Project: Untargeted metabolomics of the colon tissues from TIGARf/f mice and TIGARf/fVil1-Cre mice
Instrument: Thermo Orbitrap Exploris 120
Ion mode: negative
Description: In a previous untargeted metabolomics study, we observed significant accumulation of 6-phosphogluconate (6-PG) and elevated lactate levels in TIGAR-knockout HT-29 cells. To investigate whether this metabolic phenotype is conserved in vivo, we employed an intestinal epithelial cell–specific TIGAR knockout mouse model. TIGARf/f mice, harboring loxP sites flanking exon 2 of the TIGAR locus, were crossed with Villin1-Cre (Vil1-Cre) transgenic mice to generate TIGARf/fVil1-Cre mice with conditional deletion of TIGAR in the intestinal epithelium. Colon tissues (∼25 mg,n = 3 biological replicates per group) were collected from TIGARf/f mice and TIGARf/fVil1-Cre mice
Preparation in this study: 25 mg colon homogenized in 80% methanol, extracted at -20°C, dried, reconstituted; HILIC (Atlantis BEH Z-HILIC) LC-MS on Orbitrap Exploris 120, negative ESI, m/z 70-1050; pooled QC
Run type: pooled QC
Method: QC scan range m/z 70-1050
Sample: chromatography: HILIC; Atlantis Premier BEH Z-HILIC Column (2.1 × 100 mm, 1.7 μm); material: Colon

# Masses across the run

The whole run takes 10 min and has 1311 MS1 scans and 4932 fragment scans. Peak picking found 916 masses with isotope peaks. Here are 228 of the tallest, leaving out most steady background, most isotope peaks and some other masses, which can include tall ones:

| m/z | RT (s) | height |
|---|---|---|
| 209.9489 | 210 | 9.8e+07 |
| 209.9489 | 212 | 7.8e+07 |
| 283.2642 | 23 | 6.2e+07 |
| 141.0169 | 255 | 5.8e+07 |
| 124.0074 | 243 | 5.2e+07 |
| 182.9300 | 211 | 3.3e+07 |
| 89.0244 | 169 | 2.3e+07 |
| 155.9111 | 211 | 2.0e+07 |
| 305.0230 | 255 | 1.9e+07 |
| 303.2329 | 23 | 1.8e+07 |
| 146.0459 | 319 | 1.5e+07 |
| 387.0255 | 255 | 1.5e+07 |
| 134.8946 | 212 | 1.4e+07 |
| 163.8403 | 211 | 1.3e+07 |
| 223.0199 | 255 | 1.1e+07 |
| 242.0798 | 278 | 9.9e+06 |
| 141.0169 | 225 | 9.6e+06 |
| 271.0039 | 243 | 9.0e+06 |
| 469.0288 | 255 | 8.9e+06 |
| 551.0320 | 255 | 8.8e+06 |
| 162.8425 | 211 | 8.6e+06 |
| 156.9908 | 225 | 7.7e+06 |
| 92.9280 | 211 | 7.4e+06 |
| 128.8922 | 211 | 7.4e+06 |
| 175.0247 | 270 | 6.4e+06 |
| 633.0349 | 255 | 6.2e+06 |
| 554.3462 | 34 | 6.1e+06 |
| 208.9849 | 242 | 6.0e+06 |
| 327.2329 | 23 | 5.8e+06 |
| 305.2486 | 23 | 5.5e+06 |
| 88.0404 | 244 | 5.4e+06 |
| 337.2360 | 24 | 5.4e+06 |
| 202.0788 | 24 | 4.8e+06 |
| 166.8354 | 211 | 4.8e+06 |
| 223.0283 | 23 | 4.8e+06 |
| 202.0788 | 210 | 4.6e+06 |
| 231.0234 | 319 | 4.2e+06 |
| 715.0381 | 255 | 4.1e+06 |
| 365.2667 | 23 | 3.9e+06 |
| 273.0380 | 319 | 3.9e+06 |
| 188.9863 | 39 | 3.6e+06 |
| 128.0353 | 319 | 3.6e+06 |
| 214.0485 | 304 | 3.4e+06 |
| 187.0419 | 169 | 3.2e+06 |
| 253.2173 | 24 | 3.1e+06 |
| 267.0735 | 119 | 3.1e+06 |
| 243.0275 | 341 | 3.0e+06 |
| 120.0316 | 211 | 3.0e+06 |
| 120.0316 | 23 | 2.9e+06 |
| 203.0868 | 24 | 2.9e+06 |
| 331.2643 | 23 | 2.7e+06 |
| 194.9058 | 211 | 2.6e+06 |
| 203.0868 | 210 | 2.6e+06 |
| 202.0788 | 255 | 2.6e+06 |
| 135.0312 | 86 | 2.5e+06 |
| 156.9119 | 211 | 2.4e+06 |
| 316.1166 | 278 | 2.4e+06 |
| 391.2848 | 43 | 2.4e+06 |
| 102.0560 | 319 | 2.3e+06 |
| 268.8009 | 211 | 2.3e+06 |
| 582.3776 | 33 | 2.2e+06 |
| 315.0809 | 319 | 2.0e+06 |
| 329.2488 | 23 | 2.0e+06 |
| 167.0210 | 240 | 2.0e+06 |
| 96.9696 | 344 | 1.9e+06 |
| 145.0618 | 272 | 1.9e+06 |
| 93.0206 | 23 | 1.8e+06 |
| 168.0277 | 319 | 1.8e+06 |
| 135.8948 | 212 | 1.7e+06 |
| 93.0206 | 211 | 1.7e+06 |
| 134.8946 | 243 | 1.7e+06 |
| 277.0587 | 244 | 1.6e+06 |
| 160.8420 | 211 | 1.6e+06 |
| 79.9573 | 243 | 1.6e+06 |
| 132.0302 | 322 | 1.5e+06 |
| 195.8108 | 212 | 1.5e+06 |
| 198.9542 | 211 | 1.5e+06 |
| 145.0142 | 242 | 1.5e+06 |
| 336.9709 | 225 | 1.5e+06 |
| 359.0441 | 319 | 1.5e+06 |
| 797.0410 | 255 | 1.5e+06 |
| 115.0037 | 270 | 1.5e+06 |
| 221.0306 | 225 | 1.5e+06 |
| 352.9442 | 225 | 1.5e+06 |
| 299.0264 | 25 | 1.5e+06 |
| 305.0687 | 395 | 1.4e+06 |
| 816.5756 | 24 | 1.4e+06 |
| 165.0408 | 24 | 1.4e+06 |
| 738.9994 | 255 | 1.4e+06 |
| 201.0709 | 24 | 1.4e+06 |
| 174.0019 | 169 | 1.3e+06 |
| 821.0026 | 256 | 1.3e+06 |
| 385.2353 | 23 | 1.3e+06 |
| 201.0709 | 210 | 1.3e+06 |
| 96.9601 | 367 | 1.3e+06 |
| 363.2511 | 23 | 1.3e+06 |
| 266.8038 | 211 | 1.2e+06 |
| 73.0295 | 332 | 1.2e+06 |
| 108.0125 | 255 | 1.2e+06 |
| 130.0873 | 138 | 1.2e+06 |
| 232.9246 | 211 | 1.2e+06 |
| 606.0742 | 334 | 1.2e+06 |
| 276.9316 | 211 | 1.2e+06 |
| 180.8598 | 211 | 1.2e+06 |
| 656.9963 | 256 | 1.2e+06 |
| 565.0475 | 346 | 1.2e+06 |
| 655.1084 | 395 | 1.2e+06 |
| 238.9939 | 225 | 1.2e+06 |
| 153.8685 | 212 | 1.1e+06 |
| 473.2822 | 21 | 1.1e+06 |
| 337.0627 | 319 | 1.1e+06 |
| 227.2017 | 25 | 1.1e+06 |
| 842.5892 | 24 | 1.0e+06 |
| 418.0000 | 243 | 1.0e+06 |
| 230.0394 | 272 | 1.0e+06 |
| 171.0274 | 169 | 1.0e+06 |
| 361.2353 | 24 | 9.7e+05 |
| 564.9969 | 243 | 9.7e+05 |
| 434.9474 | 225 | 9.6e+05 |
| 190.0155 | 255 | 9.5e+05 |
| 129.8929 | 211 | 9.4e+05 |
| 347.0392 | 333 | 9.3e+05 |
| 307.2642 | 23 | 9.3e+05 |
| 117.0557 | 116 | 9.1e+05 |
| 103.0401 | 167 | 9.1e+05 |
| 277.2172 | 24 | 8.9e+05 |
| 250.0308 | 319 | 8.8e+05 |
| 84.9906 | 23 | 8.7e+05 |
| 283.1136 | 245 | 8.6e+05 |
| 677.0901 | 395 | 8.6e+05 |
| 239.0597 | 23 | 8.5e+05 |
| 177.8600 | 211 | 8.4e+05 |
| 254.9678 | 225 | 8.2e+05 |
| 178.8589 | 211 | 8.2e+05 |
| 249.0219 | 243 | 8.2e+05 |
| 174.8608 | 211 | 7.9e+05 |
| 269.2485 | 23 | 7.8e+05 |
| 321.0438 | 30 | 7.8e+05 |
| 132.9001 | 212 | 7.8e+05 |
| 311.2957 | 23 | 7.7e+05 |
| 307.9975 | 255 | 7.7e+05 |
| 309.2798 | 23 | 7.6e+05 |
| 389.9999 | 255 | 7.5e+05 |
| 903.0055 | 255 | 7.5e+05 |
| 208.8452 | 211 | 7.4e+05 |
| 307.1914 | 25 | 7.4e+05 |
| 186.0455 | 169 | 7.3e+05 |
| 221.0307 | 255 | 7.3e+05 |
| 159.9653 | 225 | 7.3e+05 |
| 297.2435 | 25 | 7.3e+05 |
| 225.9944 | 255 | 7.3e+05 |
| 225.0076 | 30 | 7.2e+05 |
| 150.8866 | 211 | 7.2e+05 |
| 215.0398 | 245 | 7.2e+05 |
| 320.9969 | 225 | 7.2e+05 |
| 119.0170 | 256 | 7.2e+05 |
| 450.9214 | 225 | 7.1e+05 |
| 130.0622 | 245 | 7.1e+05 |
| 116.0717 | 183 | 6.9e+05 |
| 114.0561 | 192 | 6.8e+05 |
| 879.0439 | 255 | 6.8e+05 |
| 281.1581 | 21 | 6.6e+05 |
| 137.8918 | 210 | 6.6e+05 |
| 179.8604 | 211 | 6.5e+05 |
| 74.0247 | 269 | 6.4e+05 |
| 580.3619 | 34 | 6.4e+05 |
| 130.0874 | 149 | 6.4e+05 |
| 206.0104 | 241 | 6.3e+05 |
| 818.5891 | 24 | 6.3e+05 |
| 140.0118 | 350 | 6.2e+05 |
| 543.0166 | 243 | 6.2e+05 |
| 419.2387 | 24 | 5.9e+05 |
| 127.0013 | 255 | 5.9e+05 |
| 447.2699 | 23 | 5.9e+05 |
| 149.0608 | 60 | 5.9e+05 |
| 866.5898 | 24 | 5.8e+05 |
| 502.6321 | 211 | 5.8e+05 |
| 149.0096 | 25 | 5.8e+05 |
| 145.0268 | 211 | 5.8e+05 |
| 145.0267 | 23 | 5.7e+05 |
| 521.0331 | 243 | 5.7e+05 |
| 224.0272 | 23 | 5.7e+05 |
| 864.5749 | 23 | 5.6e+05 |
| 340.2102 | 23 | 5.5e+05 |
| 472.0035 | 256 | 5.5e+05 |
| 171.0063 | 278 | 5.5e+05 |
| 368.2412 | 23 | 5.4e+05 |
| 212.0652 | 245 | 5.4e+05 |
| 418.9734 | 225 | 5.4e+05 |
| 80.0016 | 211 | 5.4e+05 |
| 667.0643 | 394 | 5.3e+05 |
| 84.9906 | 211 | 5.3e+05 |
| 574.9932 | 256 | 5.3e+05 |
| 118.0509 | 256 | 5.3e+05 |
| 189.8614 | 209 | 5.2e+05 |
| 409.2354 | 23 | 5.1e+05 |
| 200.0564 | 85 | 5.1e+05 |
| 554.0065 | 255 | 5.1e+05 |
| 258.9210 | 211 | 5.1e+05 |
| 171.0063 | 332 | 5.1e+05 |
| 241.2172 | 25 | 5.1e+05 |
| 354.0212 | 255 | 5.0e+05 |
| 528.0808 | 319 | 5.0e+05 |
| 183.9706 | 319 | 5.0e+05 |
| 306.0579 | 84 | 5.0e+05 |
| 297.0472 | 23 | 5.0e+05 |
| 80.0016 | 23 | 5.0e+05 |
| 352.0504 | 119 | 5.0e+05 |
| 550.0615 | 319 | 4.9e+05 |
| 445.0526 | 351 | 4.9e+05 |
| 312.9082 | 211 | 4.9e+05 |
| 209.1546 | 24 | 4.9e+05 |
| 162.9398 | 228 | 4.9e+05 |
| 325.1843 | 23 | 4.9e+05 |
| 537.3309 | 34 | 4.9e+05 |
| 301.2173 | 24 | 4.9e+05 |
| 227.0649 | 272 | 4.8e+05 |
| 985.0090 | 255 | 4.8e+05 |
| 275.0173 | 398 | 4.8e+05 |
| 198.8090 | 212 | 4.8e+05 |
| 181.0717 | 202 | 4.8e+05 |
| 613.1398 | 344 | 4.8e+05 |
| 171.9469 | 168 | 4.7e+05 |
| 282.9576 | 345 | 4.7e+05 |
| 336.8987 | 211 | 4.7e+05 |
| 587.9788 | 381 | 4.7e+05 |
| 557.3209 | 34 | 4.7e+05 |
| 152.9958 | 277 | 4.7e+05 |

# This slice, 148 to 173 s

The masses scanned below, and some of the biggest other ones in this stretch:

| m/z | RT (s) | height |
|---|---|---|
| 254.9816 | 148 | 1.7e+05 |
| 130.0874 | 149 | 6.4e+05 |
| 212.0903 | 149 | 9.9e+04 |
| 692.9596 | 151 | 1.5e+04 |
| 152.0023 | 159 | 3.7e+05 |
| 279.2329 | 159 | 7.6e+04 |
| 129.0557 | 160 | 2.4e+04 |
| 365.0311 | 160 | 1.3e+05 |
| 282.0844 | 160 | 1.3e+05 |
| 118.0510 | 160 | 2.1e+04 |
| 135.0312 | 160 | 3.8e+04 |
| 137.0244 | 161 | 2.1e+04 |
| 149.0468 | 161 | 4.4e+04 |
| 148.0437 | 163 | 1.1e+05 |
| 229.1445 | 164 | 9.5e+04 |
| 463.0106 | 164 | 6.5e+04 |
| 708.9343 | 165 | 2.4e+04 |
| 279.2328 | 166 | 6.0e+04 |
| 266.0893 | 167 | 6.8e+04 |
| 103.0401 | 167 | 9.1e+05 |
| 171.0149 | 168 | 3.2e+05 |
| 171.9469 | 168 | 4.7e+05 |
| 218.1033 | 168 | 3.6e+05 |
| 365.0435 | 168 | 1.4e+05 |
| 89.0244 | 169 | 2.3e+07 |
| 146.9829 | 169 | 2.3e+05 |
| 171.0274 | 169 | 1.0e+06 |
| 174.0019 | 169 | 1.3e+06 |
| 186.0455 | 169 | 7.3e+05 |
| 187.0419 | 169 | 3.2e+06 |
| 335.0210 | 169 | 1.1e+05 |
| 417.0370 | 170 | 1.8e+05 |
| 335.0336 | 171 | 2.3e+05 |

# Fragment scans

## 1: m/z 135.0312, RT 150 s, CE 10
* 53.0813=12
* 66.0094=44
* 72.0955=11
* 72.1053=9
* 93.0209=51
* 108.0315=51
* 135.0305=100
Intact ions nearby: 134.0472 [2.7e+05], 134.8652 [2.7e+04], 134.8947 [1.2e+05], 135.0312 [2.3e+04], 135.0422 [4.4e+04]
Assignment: Ion formula C5H3N4O-; adduct and structure open.

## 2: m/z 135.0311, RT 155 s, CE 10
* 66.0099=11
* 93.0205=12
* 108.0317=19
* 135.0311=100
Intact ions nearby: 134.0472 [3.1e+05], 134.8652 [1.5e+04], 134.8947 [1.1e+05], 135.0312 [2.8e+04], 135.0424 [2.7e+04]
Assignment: Ion formula C5H3N4O-; adduct and structure open. The spectrum may be mixed.

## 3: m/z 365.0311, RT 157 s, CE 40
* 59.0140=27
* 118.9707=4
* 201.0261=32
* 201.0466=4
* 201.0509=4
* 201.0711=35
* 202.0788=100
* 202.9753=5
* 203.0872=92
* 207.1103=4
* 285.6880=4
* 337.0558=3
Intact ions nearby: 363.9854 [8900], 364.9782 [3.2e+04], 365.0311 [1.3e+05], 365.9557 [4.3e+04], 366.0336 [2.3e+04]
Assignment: Fragments with one fitting formula: 59.0140 C2H3O2-. Candidate ion formulas, none certain: C20H13O3S2-, score 0.20. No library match.

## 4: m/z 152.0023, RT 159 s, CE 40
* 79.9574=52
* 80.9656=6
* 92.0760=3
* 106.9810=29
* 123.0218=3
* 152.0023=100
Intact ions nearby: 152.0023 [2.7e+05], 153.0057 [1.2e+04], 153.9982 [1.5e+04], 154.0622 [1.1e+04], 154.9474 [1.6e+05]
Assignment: Likely formula C3H7NO4S ([M-H]-, ion C3H6NO4S-). Class: Organic sulfonic acids and derivatives.
Ranked candidates for C3H7NO4S [M-H]-:
- 0.19 2-formamidoethanesulfonic acid, O=CNCCS(=O)(=O)O (in silico)
- 0.81 other
Annotated peaks:
- 152.0023 = precursor
- 106.9810 = C2H3O3S- loss of CH3NO
- 80.9656 = HO3S- loss of C3H5NO

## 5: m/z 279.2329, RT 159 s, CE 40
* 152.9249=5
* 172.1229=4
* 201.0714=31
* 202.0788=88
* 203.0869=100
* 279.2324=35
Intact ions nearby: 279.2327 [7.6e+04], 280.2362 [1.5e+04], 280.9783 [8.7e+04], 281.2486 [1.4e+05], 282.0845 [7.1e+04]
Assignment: Ion formula probably C18H31O2-. Some main peaks are unassigned, so the spectrum may be mixed.

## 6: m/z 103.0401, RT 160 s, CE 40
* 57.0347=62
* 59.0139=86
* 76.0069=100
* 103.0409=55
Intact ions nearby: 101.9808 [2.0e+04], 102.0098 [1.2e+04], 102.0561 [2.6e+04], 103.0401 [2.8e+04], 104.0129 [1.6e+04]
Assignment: Ion formula C4H7O3-; adduct and structure open.
Annotated peaks:
- 103.0409 = precursor
- 59.0139 = C2H3O2- loss of C2H4O
- 57.0347 = C3H5O- loss of CH2O2

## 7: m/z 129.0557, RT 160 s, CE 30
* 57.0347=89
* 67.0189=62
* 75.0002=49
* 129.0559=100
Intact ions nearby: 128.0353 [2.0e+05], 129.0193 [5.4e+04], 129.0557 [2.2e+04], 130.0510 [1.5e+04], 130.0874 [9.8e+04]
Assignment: Likely formula C6H10O3 ([M-H]-, ion C6H9O3-).
Ranked candidates for C6H10O3 [M-H]-:
- 0.34 4-Acetylbutyric acid, CC(=O)CCCC(=O)O
- 0.66 other
Annotated peaks:
- 129.0559 = precursor
- 67.0189 = C4H3O- loss of C2H6O2
- 57.0347 = C3H5O- loss of C3H4O2

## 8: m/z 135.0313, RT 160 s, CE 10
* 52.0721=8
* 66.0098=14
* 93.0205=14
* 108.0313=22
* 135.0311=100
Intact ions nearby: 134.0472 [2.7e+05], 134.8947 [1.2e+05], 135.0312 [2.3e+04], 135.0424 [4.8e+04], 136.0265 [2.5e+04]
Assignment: Ion formula C5H3N4O-; adduct and structure open. The spectrum may be mixed.

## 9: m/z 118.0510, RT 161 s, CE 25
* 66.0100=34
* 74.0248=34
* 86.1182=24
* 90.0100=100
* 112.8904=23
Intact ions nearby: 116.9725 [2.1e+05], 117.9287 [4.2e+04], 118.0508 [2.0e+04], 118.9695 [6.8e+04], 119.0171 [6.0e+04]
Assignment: Ion formula probably C4H8NO3-. The spectrum may be mixed.

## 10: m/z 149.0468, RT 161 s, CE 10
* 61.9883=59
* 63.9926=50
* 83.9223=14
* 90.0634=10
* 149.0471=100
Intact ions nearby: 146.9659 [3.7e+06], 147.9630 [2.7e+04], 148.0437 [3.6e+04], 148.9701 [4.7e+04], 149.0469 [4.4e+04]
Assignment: Ion formula probably C6H5N4O-. Some main peaks are unassigned, so the spectrum may be mixed. The spectrum may be mixed.

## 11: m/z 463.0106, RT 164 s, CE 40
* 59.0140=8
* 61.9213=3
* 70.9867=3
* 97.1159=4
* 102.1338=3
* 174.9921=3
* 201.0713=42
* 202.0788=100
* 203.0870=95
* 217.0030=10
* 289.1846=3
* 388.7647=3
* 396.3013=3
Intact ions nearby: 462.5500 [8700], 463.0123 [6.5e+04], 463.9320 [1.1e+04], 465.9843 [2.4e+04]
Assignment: Fragments with one fitting formula: 59.0140 C2H3O2-. Candidate ion formulas, none certain: C20H13Cl2N2O7-, score 0.38. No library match.

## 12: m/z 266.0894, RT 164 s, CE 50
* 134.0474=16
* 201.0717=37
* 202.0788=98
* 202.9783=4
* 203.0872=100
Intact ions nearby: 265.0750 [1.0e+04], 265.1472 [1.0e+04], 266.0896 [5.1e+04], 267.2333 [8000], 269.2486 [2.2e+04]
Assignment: Ion formula probably C10H12N5O4-. Some main peaks are unassigned, so the spectrum may be mixed.

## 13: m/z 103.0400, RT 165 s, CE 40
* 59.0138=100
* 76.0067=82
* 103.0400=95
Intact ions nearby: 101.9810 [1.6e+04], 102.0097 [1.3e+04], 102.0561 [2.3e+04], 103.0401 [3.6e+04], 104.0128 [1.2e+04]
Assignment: Ion formula C4H7O3-; adduct and structure open. A better scan would help confirm this.
Annotated peaks:
- 103.0400 = precursor
- 59.0138 = C2H3O2- loss of C2H4O

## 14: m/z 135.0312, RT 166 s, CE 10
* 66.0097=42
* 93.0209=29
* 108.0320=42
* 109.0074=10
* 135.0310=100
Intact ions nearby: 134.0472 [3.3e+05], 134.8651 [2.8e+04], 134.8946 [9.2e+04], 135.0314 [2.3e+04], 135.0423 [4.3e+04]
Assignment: Ion formula C5H3N4O-; adduct and structure open. The spectrum may be mixed.

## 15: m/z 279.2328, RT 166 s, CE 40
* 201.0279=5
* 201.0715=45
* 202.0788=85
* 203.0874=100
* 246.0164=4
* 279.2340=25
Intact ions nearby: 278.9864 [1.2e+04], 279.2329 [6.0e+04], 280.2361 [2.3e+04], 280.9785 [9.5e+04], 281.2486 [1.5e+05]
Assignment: Ion formula probably C18H31O2-. Some main peaks are unassigned, so the spectrum may be mixed.

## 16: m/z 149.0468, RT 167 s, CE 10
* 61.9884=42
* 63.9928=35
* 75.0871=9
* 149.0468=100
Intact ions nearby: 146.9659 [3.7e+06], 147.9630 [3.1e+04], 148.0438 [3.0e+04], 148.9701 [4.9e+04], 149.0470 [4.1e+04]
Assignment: Ion formula probably C6H5N4O-. The spectrum may be mixed.

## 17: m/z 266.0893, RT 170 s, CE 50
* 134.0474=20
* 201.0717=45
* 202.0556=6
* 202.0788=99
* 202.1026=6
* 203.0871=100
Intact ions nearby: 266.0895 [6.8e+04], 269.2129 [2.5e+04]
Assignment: Ion formula probably C10H12N5O4-. Some main peaks are unassigned, so the spectrum may be mixed.

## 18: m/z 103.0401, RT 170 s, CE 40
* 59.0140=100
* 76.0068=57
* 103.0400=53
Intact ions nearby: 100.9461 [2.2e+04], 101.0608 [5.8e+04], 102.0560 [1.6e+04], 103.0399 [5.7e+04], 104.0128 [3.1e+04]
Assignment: Ion formula C4H7O3-; adduct and structure open. A better scan would help confirm this.
Annotated peaks:
- 103.0400 = precursor
- 59.0140 = C2H3O2- loss of C2H4O

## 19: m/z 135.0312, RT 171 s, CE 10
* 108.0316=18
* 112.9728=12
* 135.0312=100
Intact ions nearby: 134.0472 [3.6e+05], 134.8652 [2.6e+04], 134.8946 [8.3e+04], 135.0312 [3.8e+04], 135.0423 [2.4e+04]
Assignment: Ion formula C5H3N4O-; adduct and structure open. A better scan would help confirm this. The spectrum may be mixed.

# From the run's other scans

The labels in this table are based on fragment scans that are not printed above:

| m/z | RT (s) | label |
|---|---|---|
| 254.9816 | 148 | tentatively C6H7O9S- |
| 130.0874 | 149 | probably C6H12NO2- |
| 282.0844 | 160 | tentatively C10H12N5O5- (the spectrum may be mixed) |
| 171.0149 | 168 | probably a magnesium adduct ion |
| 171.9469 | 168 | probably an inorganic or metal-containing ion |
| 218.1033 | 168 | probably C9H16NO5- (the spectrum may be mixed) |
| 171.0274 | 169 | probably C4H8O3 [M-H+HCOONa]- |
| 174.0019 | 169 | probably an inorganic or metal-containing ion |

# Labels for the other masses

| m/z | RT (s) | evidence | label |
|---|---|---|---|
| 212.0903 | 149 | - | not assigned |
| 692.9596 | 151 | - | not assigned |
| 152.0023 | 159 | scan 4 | probably C3H7NO4S [M-H]- |
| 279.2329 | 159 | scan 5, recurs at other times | tentatively C18H31O2- (the spectrum may be mixed) (perhaps background, or a peak's tail) |
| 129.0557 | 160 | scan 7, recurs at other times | probably C6H10O3 [M-H]- (perhaps background, or a peak's tail) |
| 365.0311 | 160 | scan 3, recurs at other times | not assigned (perhaps background, or a peak's tail) |
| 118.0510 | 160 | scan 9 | tentatively C4H8NO3- (the spectrum may be mixed) |
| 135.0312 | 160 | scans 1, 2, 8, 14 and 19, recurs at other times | C5H3N4O- (perhaps background, or a peak's tail) |
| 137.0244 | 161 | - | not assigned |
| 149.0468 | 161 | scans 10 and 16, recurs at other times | tentatively C6H5N4O- (the spectrum may be mixed) (perhaps background, or a peak's tail) |
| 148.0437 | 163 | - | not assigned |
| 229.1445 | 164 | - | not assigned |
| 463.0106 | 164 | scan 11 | not assigned |
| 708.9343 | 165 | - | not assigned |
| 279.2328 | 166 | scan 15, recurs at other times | tentatively C18H31O2- (the spectrum may be mixed) (perhaps background, or a peak's tail) |
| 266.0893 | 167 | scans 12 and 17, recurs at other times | tentatively C10H12N5O4- (the spectrum may be mixed) (perhaps background, or a peak's tail) |
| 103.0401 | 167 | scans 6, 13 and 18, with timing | probably [M-H]- of the molecule that gives 171.0274 (C4H8O3) |
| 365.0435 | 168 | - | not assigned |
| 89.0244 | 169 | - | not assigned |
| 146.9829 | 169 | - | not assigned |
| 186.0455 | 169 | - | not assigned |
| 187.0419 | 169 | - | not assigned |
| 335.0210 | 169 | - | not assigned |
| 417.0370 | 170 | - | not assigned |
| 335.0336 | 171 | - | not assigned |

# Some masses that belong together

- At 169 s, 2 masses probably come from one molecule, C4H8O3: 171.0274 [M-H+HCOONa]- and 103.0401 [M-H]-.